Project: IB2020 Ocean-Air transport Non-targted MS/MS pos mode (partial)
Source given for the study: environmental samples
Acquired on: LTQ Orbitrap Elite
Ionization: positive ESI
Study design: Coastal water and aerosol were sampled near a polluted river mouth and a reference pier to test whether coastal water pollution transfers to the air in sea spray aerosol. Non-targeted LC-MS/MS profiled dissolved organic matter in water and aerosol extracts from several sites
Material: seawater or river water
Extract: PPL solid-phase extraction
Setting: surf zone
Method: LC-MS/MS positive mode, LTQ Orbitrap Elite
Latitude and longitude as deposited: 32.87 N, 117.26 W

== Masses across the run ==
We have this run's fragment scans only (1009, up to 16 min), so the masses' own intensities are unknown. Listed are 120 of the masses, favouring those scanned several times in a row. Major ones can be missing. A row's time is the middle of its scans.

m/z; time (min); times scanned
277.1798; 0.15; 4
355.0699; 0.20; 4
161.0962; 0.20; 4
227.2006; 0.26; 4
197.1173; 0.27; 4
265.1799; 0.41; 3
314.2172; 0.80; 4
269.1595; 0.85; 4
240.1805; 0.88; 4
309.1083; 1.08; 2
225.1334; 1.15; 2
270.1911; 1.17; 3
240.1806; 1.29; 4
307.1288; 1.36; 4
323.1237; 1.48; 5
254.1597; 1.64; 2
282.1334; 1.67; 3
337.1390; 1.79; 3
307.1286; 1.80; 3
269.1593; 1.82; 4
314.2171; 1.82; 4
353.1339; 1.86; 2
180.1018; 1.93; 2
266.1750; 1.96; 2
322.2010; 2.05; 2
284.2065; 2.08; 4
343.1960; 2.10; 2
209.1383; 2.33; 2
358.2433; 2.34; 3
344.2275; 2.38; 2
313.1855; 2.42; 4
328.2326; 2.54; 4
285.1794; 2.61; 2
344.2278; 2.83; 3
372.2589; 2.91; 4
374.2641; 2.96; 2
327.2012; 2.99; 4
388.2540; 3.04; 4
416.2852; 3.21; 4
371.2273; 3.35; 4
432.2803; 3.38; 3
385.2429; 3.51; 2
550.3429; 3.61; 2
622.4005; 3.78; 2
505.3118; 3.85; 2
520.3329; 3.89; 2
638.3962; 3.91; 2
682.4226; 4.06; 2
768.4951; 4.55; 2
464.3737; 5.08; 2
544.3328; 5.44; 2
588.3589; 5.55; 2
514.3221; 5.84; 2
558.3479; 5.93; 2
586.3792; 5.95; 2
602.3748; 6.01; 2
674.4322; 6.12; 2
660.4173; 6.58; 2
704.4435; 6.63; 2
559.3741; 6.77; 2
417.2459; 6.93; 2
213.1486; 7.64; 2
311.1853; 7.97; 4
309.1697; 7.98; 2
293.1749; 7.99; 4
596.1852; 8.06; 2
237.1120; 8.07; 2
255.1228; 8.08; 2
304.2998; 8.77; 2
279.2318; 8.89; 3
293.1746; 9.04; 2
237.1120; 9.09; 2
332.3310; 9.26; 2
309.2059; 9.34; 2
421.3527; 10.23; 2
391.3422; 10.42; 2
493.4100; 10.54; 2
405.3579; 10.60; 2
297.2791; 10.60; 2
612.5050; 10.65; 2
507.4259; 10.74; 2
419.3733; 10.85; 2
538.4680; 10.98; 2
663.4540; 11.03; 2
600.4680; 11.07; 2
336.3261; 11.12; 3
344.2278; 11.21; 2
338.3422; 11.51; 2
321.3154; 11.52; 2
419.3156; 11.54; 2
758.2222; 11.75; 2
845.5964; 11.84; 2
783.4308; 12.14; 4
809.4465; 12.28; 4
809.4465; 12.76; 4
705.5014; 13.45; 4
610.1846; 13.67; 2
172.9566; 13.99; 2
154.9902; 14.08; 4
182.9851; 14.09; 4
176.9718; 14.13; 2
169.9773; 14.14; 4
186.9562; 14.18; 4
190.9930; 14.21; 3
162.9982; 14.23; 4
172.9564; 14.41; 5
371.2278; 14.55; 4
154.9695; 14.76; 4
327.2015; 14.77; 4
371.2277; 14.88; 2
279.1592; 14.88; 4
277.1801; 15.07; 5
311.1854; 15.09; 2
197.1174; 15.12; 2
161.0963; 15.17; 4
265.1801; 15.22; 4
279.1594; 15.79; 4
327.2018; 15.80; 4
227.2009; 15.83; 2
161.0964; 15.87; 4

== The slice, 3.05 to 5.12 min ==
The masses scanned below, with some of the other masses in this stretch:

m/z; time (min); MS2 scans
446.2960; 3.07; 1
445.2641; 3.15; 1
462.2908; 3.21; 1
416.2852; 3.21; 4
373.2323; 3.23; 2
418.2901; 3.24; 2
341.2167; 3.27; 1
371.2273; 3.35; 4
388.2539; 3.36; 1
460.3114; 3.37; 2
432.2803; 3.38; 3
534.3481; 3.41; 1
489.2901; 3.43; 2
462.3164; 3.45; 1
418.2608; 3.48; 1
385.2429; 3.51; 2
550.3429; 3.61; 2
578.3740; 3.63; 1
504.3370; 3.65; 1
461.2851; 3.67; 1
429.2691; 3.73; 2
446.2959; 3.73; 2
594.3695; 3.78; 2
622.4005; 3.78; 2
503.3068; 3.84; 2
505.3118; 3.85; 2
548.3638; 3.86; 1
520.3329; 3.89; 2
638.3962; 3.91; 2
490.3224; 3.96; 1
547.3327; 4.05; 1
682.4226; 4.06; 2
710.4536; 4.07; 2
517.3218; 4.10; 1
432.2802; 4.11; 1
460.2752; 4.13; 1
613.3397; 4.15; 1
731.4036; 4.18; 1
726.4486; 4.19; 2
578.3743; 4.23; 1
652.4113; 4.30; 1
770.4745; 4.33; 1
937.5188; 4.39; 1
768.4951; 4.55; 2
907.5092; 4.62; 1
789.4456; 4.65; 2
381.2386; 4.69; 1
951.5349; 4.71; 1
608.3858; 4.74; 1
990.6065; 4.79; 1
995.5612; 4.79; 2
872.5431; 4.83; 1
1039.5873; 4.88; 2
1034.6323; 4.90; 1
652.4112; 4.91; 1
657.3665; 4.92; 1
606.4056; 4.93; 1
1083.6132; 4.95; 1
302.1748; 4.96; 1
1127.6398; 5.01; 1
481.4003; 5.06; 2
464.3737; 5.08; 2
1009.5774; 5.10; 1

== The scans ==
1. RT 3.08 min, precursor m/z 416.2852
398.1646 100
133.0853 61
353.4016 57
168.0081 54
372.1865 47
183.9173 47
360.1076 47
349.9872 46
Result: Ion formula probably C18H42NO9+. A better scan would help confirm this.

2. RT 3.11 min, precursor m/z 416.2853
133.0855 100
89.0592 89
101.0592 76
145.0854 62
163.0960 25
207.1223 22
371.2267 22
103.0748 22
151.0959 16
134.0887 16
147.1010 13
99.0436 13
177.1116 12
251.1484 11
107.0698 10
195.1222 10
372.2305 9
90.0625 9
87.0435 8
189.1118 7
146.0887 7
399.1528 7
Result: Likely formula C18H38O9 ([M+NH4]+, ion C18H42NO9+).
Peak assignments:
  87.0435 C4H7O2+
  89.0592 C4H9O2+
  99.0436 C5H7O2+
  101.0592 C5H9O2+
  103.0748 C5H11O2+
  107.0698 C4H11O3+
  145.0854 C7H13O3+
  147.1010 C7H15O3+
  151.0959 C6H15O4+
  163.0960 C7H15O4+
  177.1116 C8H17O4+
  189.1118 C9H17O4+
  195.1222 C8H19O5+
  207.1223 C9H19O5+
  371.2267 C16H35O9+

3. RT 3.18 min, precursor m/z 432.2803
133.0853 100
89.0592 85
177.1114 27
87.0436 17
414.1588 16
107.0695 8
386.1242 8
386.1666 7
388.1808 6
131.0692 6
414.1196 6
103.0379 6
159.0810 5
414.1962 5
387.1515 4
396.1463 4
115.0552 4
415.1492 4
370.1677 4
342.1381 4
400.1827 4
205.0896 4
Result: [M+NH4]+ of C18H38O10, probably Nonaethylene glycol, OCCOCCOCCOCCOCCOCCOCCOCCOCCO. Likely class: Organooxygen compounds.
Ranked candidates for C18H38O10 [M+NH4]+:
  83% Nonaethylene glycol, OCCOCCOCCOCCOCCOCCOCCOCCOCCO
  17% not listed
Peak assignments:
  87.0436 C4H7O2+
  89.0592 C4H9O2+
  103.0379 C4H7O3+
  107.0695 C4H11O3+
  131.0692 C6H11O3+
  177.1114 C8H17O4+

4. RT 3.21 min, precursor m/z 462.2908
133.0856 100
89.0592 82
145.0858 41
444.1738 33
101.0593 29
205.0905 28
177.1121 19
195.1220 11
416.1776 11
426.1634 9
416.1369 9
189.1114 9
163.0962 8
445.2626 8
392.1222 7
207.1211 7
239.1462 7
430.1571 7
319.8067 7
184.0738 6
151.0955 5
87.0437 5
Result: Likely formula C19H40O11 ([M+NH4]+, ion C19H44NO11+).
Peak assignments:
  87.0437 C4H7O2+
  89.0592 C4H9O2+
  101.0593 C5H9O2+
  145.0858 C7H13O3+
  151.0955 C6H15O4+
  163.0962 C7H15O4+
  177.1121 C8H17O4+
  189.1114 C9H17O4+
  195.1220 C8H19O5+
  207.1211 C9H19O5+
  445.2626 C19H41O11+

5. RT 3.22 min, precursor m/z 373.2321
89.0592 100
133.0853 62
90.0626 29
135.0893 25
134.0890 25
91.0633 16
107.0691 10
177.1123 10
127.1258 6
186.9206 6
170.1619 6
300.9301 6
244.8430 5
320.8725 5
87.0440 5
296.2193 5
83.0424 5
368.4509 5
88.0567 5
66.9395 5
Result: Small ions: 89.0592 C4H9O2+, 87.0440 C4H7O2+. Formula: undetermined. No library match.

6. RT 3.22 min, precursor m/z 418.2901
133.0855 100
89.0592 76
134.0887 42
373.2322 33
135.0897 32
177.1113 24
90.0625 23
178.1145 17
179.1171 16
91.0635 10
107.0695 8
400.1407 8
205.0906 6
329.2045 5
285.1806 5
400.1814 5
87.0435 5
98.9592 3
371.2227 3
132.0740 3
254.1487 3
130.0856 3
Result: Small ions: 107.0695 C4H11O3+, 89.0592 C4H9O2+. Formula: undetermined. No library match.

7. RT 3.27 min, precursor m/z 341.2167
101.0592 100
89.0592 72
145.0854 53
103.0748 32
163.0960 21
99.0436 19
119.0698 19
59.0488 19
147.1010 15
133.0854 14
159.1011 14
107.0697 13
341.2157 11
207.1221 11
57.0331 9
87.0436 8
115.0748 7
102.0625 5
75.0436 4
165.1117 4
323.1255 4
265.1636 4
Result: Likely formula C15H32O8 ([M+H]+, ion C15H33O8+).
Peak assignments:
  57.0331 C3H5O+
  59.0488 C3H7O+
  75.0436 C3H7O2+
  87.0436 C4H7O2+
  89.0592 C4H9O2+
  99.0436 C5H7O2+
  101.0592 C5H9O2+
  103.0748 C5H11O2+
  107.0697 C4H11O3+
  115.0748 C6H11O2+
  119.0698 C5H11O3+
  145.0854 C7H13O3+
  147.1010 C7H15O3+
  159.1011 C8H15O3+
  163.0960 C7H15O4+
  207.1221 C9H19O5+
  341.2157 C15H33O8+ precursor

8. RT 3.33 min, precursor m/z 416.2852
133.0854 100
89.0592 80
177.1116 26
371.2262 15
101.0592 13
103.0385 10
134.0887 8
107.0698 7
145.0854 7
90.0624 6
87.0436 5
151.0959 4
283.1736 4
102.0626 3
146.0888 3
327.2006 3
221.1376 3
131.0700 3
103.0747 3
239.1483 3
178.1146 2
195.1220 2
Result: Likely formula C18H38O9 ([M+NH4]+, ion C18H42NO9+). Likely class: Organooxygen compounds.
Ranked candidates for C18H38O9 [M+NH4]+:
  41% 3,6,9,12,15,18,21,24-octaoxahexacosan-1-ol, CCOCCOCCOCCOCCOCCOCCOCCOCCO
  59% not listed
Peak assignments:
  87.0436 C4H7O2+
  89.0592 C4H9O2+
  101.0592 C5H9O2+
  103.0385 C4H7O3+
  107.0698 C4H11O3+
  145.0854 C7H13O3+
  177.1116 C8H17O4+
  371.2262 C16H35O9+

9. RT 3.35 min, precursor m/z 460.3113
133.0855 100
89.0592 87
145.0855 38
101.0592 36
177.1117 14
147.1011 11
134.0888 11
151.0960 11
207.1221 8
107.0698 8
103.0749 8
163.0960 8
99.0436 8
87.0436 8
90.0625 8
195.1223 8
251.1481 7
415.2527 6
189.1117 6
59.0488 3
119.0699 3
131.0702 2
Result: Likely formula C20H42O10 ([M+NH4]+, ion C20H46NO10+).
Peak assignments:
  87.0436 C4H7O2+
  89.0592 C4H9O2+
  99.0436 C5H7O2+
  101.0592 C5H9O2+
  103.0749 C5H11O2+
  107.0698 C4H11O3+
  145.0855 C7H13O3+
  147.1011 C7H15O3+
  151.0960 C6H15O4+
  163.0960 C7H15O4+
  177.1117 C8H17O4+
  189.1117 C9H17O4+
  195.1223 C8H19O5+
  207.1221 C9H19O5+
  251.1481 C11H23O6+
  415.2527 C18H39O10+

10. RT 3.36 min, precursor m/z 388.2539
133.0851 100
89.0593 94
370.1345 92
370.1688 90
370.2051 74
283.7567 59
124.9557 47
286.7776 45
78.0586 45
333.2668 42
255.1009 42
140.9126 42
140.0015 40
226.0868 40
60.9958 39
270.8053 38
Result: [M+NH4]+ of C16H34O9, probably Octaethylene glycol, OCCOCCOCCOCCOCCOCCOCCOCCO.

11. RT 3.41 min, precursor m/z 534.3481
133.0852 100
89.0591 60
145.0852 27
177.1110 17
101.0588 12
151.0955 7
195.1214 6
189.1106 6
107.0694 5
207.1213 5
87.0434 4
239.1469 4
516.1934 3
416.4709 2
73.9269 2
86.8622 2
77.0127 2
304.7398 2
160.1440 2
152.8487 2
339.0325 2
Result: Likely formula C23H48O12 ([M+NH4]+, ion C23H52NO12+).
Ranked candidates for C23H48O12 [M+NH4]+:
  17% COCCOCCOCCOCCOCCOCCOCCOCCOCCOCCOCCO
  8% CC(O)COCCOCCOCCOCCOCCOCCOCCOCCOCCOCCO
  75% not listed
Peak assignments:
  87.0434 C4H7O2+
  89.0591 C4H9O2+
  101.0588 C5H9O2+
  107.0694 C4H11O3+
  145.0852 C7H13O3+
  151.0955 C6H15O4+
  177.1110 C8H17O4+
  189.1106 C9H17O4+
  195.1214 C8H19O5+
  207.1213 C9H19O5+

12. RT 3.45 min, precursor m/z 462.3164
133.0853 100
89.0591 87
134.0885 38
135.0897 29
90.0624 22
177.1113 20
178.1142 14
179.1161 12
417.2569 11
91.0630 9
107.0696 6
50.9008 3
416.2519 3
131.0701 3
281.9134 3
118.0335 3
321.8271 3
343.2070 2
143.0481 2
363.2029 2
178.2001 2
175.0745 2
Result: Ion formula probably C20H46NO10+. What was isolated is the M+2 isotope of that ion.

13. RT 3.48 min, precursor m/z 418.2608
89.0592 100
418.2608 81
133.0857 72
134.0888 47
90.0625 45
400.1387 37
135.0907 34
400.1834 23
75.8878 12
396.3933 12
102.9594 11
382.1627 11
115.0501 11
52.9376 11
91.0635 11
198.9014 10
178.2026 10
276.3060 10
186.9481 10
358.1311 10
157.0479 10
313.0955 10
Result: Small ions: 135.0907 C8H11N2+, 115.0501 C4H7N2O2+, 89.0592 C4H9O2+. Formula: undetermined. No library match.

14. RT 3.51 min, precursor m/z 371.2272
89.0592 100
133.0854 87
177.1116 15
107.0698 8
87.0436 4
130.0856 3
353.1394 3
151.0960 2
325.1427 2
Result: Appears at about the same time as scan 10, and together they fit one molecule, C16H34O9, as [M+NH4]+ there and [M+H]+ here. Octaethylene glycol, OCCOCCOCCOCCOCCOCCOCCOCCO or a close isomer (C16H34O9, [M+H]+). Likely class: Organooxygen compounds.
Ranked candidates for C16H34O9 [M+H]+:
  46% Octaethylene glycol, OCCOCCOCCOCCOCCOCCOCCOCCO
  54% not listed
Peak assignments:
  87.0436 C4H7O2+
  89.0592 C4H9O2+
  107.0698 C4H11O3+
  177.1116 C8H17O4+

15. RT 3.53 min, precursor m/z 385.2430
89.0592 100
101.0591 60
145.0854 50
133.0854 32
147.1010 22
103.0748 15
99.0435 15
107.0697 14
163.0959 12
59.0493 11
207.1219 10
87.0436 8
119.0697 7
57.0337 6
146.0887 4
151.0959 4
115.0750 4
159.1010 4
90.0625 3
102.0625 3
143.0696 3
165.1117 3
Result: Likely formula C17H36O9 ([M+H]+, ion C17H37O9+). Likely class: Glycerolipids.
Peak assignments:
  57.0337 C3H5O+
  59.0493 C3H7O+
  87.0436 C4H7O2+
  89.0592 C4H9O2+
  99.0435 C5H7O2+
  101.0591 C5H9O2+
  103.0748 C5H11O2+
  107.0697 C4H11O3+
  119.0697 C5H11O3+
  145.0854 C7H13O3+
  147.1010 C7H15O3+
  151.0959 C6H15O4+
  163.0959 C7H15O4+
  207.1219 C9H19O5+

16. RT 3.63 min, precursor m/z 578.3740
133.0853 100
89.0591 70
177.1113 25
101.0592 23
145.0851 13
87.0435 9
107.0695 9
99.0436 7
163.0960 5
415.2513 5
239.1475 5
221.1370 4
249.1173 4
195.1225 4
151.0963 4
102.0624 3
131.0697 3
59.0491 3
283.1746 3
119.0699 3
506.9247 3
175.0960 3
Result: Likely formula C25H52O13 ([M+NH4]+, ion C25H56NO13+).
Ranked candidates for C25H52O13 [M+NH4]+:
  19% COCCOCCOCCOCCOCCOCCOCCOCCOCCOCCOCCOCCO
  11% CC(O)COCCOCCOCCOCCOCCOCCOCCOCCOCCOCCOCCO
  70% not listed
Peak assignments:
  87.0435 C4H7O2+
  89.0591 C4H9O2+
  99.0436 C5H7O2+
  101.0592 C5H9O2+
  107.0695 C4H11O3+
  145.0851 C7H13O3+
  163.0960 C7H15O4+
  177.1113 C8H17O4+
  221.1370 C10H21O5+
  239.1475 C10H23O6+
  415.2513 C18H39O10+

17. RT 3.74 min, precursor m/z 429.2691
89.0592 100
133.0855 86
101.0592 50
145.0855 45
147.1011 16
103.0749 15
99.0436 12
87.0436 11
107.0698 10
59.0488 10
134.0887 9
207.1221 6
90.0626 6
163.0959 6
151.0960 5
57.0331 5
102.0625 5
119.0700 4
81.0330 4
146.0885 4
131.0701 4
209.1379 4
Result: Likely formula C19H40O10 ([M+H]+, ion C19H41O10+).
Ranked candidates for C19H40O10 [M+H]+:
  11% nonaethylene glycol monomethyl ether, COCCOCCOCCOCCOCCOCCOCCOCCOCCO
  89% not listed
Peak assignments:
  57.0331 C3H5O+
  59.0488 C3H7O+
  81.0330 C5H5O+
  87.0436 C4H7O2+
  89.0592 C4H9O2+
  99.0436 C5H7O2+
  101.0592 C5H9O2+
  103.0749 C5H11O2+
  107.0698 C4H11O3+
  119.0700 C5H11O3+
  145.0855 C7H13O3+
  147.1011 C7H15O3+
  151.0960 C6H15O4+
  163.0959 C7H15O4+
  207.1221 C9H19O5+

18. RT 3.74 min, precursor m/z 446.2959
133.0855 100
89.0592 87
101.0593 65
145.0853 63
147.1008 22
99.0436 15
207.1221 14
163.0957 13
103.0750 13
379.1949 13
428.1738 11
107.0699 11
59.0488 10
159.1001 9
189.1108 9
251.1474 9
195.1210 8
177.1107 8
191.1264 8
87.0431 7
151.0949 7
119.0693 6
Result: Appears at about the same time as scan 17, and together they fit one molecule, C19H40O10, as [M+H]+ there and [M+NH4]+ here. So this ion is probably C19H44NO10+.
Ranked candidates for C19H40O10 [M+NH4]+:
  24% nonaethylene glycol monomethyl ether, COCCOCCOCCOCCOCCOCCOCCOCCOCCO
  6% CC(O)COCCOCCOCCOCCOCCOCCOCCOCCO
  70% not listed
Peak assignments:
  59.0488 C3H7O+
  87.0431 C4H7O2+
  89.0592 C4H9O2+
  99.0436 C5H7O2+
  101.0593 C5H9O2+
  103.0750 C5H11O2+
  107.0699 C4H11O3+
  119.0693 C5H11O3+
  145.0853 C7H13O3+
  147.1008 C7H15O3+
  151.0949 C6H15O4+
  159.1001 C8H15O3+
  163.0957 C7H15O4+
  177.1107 C8H17O4+
  189.1108 C9H17O4+
  191.1264 C9H19O4+
  195.1210 C8H19O5+
  207.1221 C9H19O5+

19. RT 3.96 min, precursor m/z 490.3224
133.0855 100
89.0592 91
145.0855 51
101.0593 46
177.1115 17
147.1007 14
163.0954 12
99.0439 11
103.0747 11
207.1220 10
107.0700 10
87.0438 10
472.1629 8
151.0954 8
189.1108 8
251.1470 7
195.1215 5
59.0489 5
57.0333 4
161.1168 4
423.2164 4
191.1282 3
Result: Likely formula C21H44O11 ([M+NH4]+, ion C21H48NO11+).
Ranked candidates for C21H44O11 [M+NH4]+:
  9% COCCOCCOCCOCCOCCOCCOCCOCCOCCOCCO
  4% CC(O)COCCOCCOCCOCCOCCOCCOCCOCCOCCO
  87% not listed
Peak assignments:
  57.0333 C3H5O+
  59.0489 C3H7O+
  87.0438 C4H7O2+
  89.0592 C4H9O2+
  99.0439 C5H7O2+
  101.0593 C5H9O2+
  103.0747 C5H11O2+
  107.0700 C4H11O3+
  145.0855 C7H13O3+
  147.1007 C7H15O3+
  151.0954 C6H15O4+
  163.0954 C7H15O4+
  177.1115 C8H17O4+
  189.1108 C9H17O4+
  195.1215 C8H19O5+
  207.1220 C9H19O5+
  251.1470 C11H23O6+

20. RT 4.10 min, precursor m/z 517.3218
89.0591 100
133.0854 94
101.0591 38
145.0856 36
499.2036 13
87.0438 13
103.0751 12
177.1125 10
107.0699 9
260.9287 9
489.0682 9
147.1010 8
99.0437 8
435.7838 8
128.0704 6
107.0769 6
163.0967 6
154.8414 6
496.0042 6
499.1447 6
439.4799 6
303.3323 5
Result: Likely formula C23H48O12 ([M+H]+, ion C23H49O12+). Likely class: Organooxygen compounds.
Peak assignments:
  87.0438 C4H7O2+
  89.0591 C4H9O2+
  99.0437 C5H7O2+
  101.0591 C5H9O2+
  103.0751 C5H11O2+
  107.0699 C4H11O3+
  145.0856 C7H13O3+
  147.1010 C7H15O3+
  163.0967 C7H15O4+

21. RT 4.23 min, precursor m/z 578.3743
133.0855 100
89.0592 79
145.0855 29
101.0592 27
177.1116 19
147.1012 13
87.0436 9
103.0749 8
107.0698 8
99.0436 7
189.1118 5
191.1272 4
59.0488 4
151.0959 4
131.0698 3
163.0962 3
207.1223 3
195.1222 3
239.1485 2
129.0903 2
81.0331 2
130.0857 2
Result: Likely formula C25H52O13 ([M+NH4]+, ion C25H56NO13+).
Ranked candidates for C25H52O13 [M+NH4]+:
  19% COCCOCCOCCOCCOCCOCCOCCOCCOCCOCCOCCOCCO
  11% CC(O)COCCOCCOCCOCCOCCOCCOCCOCCOCCOCCOCCO
  70% not listed
Peak assignments:
  59.0488 C3H7O+
  87.0436 C4H7O2+
  89.0592 C4H9O2+
  99.0436 C5H7O2+
  101.0592 C5H9O2+
  103.0749 C5H11O2+
  107.0698 C4H11O3+
  145.0855 C7H13O3+
  147.1012 C7H15O3+
  177.1116 C8H17O4+
  189.1118 C9H17O4+
  191.1272 C9H19O4+

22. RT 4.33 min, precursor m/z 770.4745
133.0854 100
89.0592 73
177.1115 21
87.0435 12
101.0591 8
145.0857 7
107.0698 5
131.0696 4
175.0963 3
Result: Likely formula C33H68O18 ([M+NH4]+, ion C33H72NO18+).
Ranked candidates for C33H68O18 [M+NH4]+:
  13% OCCOCCOCCOCCOCCOCC(COCCOCCOCCOCCOCCO)OCCOCCOCCOCCOCCO
  87% not listed
Peak assignments:
  87.0435 C4H7O2+
  89.0592 C4H9O2+
  101.0591 C5H9O2+
  107.0698 C4H11O3+
  131.0696 C6H11O3+
  145.0857 C7H13O3+
  177.1115 C8H17O4+

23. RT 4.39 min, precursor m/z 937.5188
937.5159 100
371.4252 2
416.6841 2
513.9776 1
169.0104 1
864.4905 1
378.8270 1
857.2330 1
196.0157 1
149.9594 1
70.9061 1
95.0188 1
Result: Ion formula probably C42H81O22+. Another ion of the same compound would help confirm this.

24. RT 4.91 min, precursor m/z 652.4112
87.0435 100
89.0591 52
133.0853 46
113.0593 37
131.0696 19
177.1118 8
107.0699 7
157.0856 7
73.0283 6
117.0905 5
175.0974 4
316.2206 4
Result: Tentatively HO-PEG14-OH, OCCOCCOCCOCCOCCOCCOCCOCCOCCOCCOCCOCCOCCOCCO (C28H58O15, [M+NH4]+). Likely class: Organooxygen compounds.
Ranked candidates for C28H58O15 [M+NH4]+:
  69% HO-PEG14-OH, OCCOCCOCCOCCOCCOCCOCCOCCOCCOCCOCCOCCOCCOCCO
  31% not listed
Peak assignments:
  73.0283 C3H5O2+
  87.0435 C4H7O2+
  89.0591 C4H9O2+
  107.0699 C4H11O3+
  113.0593 C6H9O2+
  117.0905 C6H13O2+
  131.0696 C6H11O3+
  157.0856 C8H13O3+
  177.1118 C8H17O4+

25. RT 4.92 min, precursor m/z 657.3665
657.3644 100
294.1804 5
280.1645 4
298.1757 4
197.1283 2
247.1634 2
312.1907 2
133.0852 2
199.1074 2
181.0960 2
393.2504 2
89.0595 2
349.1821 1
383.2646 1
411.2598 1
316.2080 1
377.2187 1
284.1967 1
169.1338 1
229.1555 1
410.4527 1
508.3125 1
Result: Appears at about the same time as scan 24, and together they fit one molecule, C28H58O15, as [M+NH4]+ there and [M+Na]+ here. Tentatively HO-PEG14-OH, OCCOCCOCCOCCOCCOCCOCCOCCOCCOCCOCCOCCOCCOCCO (C28H58O15, [M+Na]+). Likely class: Organooxygen compounds. Another ion of the same compound would help confirm this.
Peak assignments:
  89.0595 C4H9O2+
  294.1804 C17H26O4+•
  298.1757 C16H26O5+•
  312.1907 C17H28O5+•
  349.1821 C14H30NaO8+
  657.3644 C28H58NaO15+ precursor

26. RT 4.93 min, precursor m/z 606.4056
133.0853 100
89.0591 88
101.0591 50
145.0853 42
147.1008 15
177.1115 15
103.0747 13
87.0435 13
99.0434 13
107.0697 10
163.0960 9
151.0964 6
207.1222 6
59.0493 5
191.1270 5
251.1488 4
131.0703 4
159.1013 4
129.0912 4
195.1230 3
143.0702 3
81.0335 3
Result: Likely formula C27H56O13 ([M+NH4]+, ion C27H60NO13+). Likely class: Organooxygen compounds.
Peak assignments:
  59.0493 C3H7O+
  87.0435 C4H7O2+
  89.0591 C4H9O2+
  99.0434 C5H7O2+
  101.0591 C5H9O2+
  103.0747 C5H11O2+
  107.0697 C4H11O3+
  131.0703 C6H11O3+
  145.0853 C7H13O3+
  147.1008 C7H15O3+
  151.0964 C6H15O4+
  159.1013 C8H15O3+
  163.0960 C7H15O4+
  177.1115 C8H17O4+
  191.1270 C9H19O4+
  207.1222 C9H19O5+
  251.1488 C11H23O6+

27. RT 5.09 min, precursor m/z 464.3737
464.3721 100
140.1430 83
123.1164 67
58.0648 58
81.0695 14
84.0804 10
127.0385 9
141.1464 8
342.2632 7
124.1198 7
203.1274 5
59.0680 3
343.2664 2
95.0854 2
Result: Ion formula C28H50NO4+; adduct and structure open.
Peak assignments:
  58.0648 C3H8N+
  81.0695 C6H9+
  84.0804 C5H10N+
  123.1164 C9H15+
  127.0385 C6H7O3+
  140.1430 C9H18N+
  203.1274 C10H19O4+
  342.2632 C19H36NO4+
  464.3721 C28H50NO4+ precursor

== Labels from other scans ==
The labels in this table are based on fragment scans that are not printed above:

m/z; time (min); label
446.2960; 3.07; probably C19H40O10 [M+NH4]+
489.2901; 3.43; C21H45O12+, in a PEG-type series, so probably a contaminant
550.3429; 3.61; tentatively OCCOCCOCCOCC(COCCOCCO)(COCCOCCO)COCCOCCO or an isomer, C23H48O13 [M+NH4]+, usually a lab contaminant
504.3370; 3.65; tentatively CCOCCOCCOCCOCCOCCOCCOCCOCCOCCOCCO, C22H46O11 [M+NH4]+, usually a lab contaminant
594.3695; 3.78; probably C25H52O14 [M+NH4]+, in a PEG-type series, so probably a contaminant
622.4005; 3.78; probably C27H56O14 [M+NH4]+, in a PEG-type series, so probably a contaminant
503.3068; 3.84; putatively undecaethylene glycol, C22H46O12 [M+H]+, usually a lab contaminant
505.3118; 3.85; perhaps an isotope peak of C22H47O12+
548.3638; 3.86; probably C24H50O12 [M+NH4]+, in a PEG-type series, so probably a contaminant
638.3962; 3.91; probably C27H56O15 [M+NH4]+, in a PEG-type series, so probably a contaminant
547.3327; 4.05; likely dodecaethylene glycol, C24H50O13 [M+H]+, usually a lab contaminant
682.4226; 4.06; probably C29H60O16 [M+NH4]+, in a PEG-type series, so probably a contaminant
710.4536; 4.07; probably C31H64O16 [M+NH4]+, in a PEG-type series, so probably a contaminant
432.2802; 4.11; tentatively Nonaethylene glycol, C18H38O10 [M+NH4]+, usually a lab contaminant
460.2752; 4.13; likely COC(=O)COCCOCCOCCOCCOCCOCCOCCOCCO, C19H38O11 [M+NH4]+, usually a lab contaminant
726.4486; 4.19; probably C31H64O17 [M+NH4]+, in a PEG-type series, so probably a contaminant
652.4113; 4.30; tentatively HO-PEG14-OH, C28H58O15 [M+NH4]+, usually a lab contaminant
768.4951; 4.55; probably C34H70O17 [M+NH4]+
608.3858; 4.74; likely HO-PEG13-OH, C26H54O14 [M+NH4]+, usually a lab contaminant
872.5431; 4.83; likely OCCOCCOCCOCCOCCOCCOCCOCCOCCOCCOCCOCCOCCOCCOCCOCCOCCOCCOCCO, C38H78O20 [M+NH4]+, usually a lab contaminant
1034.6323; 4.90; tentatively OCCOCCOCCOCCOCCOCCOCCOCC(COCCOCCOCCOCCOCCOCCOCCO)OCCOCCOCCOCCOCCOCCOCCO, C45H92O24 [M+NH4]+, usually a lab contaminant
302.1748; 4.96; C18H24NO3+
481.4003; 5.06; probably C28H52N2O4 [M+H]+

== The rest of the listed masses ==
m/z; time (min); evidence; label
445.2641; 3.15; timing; probably [M+H]+ of the molecule that gives 462.2908 (C19H40O11), in a PEG-type series, so probably a contaminant
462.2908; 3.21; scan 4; probably C19H40O11 [M+NH4]+, in a PEG-type series, so probably a contaminant
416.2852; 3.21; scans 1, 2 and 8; probably C18H38O9 [M+NH4]+, in a PEG-type series, so probably a contaminant
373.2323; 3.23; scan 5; unknown
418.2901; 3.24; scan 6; unknown
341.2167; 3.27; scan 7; probably C15H32O8 [M+H]+
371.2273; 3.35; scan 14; Octaethylene glycol or an isomer, C16H34O9 [M+H]+, usually a lab contaminant
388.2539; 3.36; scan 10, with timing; probably [M+NH4]+ of the molecule that gives 371.2273 (Octaethylene glycol or an isomer), usually a lab contaminant
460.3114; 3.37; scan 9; probably C20H42O10 [M+NH4]+, in a PEG-type series, so probably a contaminant
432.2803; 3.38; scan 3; likely Nonaethylene glycol, C18H38O10 [M+NH4]+, usually a lab contaminant
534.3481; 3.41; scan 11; probably C23H48O12 [M+NH4]+, in a PEG-type series, so probably a contaminant
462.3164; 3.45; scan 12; perhaps an isotope peak of C20H46NO10+
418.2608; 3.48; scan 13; unknown
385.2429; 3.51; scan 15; probably C17H36O9 [M+H]+
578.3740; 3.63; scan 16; probably C25H52O13 [M+NH4]+, in a PEG-type series, so probably a contaminant
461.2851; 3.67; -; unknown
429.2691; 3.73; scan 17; probably C19H40O10 [M+H]+
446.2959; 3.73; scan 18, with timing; probably [M+NH4]+ of the molecule that gives 429.2691 (C19H40O10)
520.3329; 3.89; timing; probably [M+NH4]+ of the molecule that gives 503.3068 (putatively undecaethylene glycol), usually a lab contaminant
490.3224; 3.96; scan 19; probably C21H44O11 [M+NH4]+, in a PEG-type series, so probably a contaminant
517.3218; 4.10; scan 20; probably C23H48O12 [M+H]+
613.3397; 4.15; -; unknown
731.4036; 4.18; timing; probably [M+Na]+ of the molecule that gives 726.4486 (C31H64O17), in a PEG-type series, so probably a contaminant
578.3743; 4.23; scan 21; probably C25H52O13 [M+NH4]+, in a PEG-type series, so probably a contaminant
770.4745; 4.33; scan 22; probably C33H68O18 [M+NH4]+, in a PEG-type series, so probably a contaminant
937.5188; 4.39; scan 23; tentatively C42H81O22+
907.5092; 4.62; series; likely a PEG-type polymer or detergent, in a series with steps of C2H4O
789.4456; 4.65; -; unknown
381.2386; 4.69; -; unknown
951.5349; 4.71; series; likely a PEG-type polymer or detergent, in a series with steps of C2H4O
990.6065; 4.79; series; likely a PEG-type polymer or detergent, in a series with steps of C2H4O
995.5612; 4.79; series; likely a PEG-type polymer or detergent, in a series with steps of C2H4O
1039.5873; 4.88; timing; probably [M+Na]+ of the molecule that gives 1034.6323 (C45H92O24), usually a lab contaminant
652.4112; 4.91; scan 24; tentatively HO-PEG14-OH, C28H58O15 [M+NH4]+, usually a lab contaminant
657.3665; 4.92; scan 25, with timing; probably [M+Na]+ of the molecule that gives 652.4112 (tentatively HO-PEG14-OH), usually a lab contaminant
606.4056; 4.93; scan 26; probably C27H56O13 [M+NH4]+
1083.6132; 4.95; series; likely a PEG-type polymer or detergent, in a series with steps of C2H4O
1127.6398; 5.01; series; likely a PEG-type polymer or detergent, in a series with steps of C2H4O
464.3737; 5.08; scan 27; C28H50NO4+
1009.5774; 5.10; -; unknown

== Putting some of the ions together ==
- At 3.21 min, 2 masses probably come from one molecule, C19H40O11, in a PEG-type series, so probably a contaminant: 462.2908 [M+NH4]+ and 445.2641 [M+H]+.
- At 3.35 min, 2 masses probably come from one molecule, Octaethylene glycol or an isomer (C16H34O9), usually a lab contaminant: 371.2273 [M+H]+ and 388.2539 [M+NH4]+.
- At 3.73 min, 2 masses probably come from one molecule, C19H40O10: 429.2691 [M+H]+ and 446.2959 [M+NH4]+.
- At 3.84 min, 2 masses probably come from one molecule, putatively undecaethylene glycol (C22H46O12), usually a lab contaminant: 503.3068 [M+H]+ and 520.3329 [M+NH4]+.
- At 4.19 min, 2 masses probably come from one molecule, C31H64O17, in a PEG-type series, so probably a contaminant: 726.4486 [M+NH4]+ and 731.4036 [M+Na]+.
- At 4.90 min, 2 masses probably come from one molecule, tentatively OCCOCCOCCOCCOCCOCCOCCOCC(COCCOCCOCCOCCOCCOCCOCCO)OCCOCCOCCOCCOCCOCCOCCO (C45H92O24), usually a lab contaminant: 1034.6323 [M+NH4]+ and 1039.5873 [M+Na]+.
- At 4.91 min, 2 masses probably come from one molecule, tentatively HO-PEG14-OH (C28H58O15), usually a lab contaminant: 652.4112 [M+NH4]+ and 657.3665 [M+Na]+.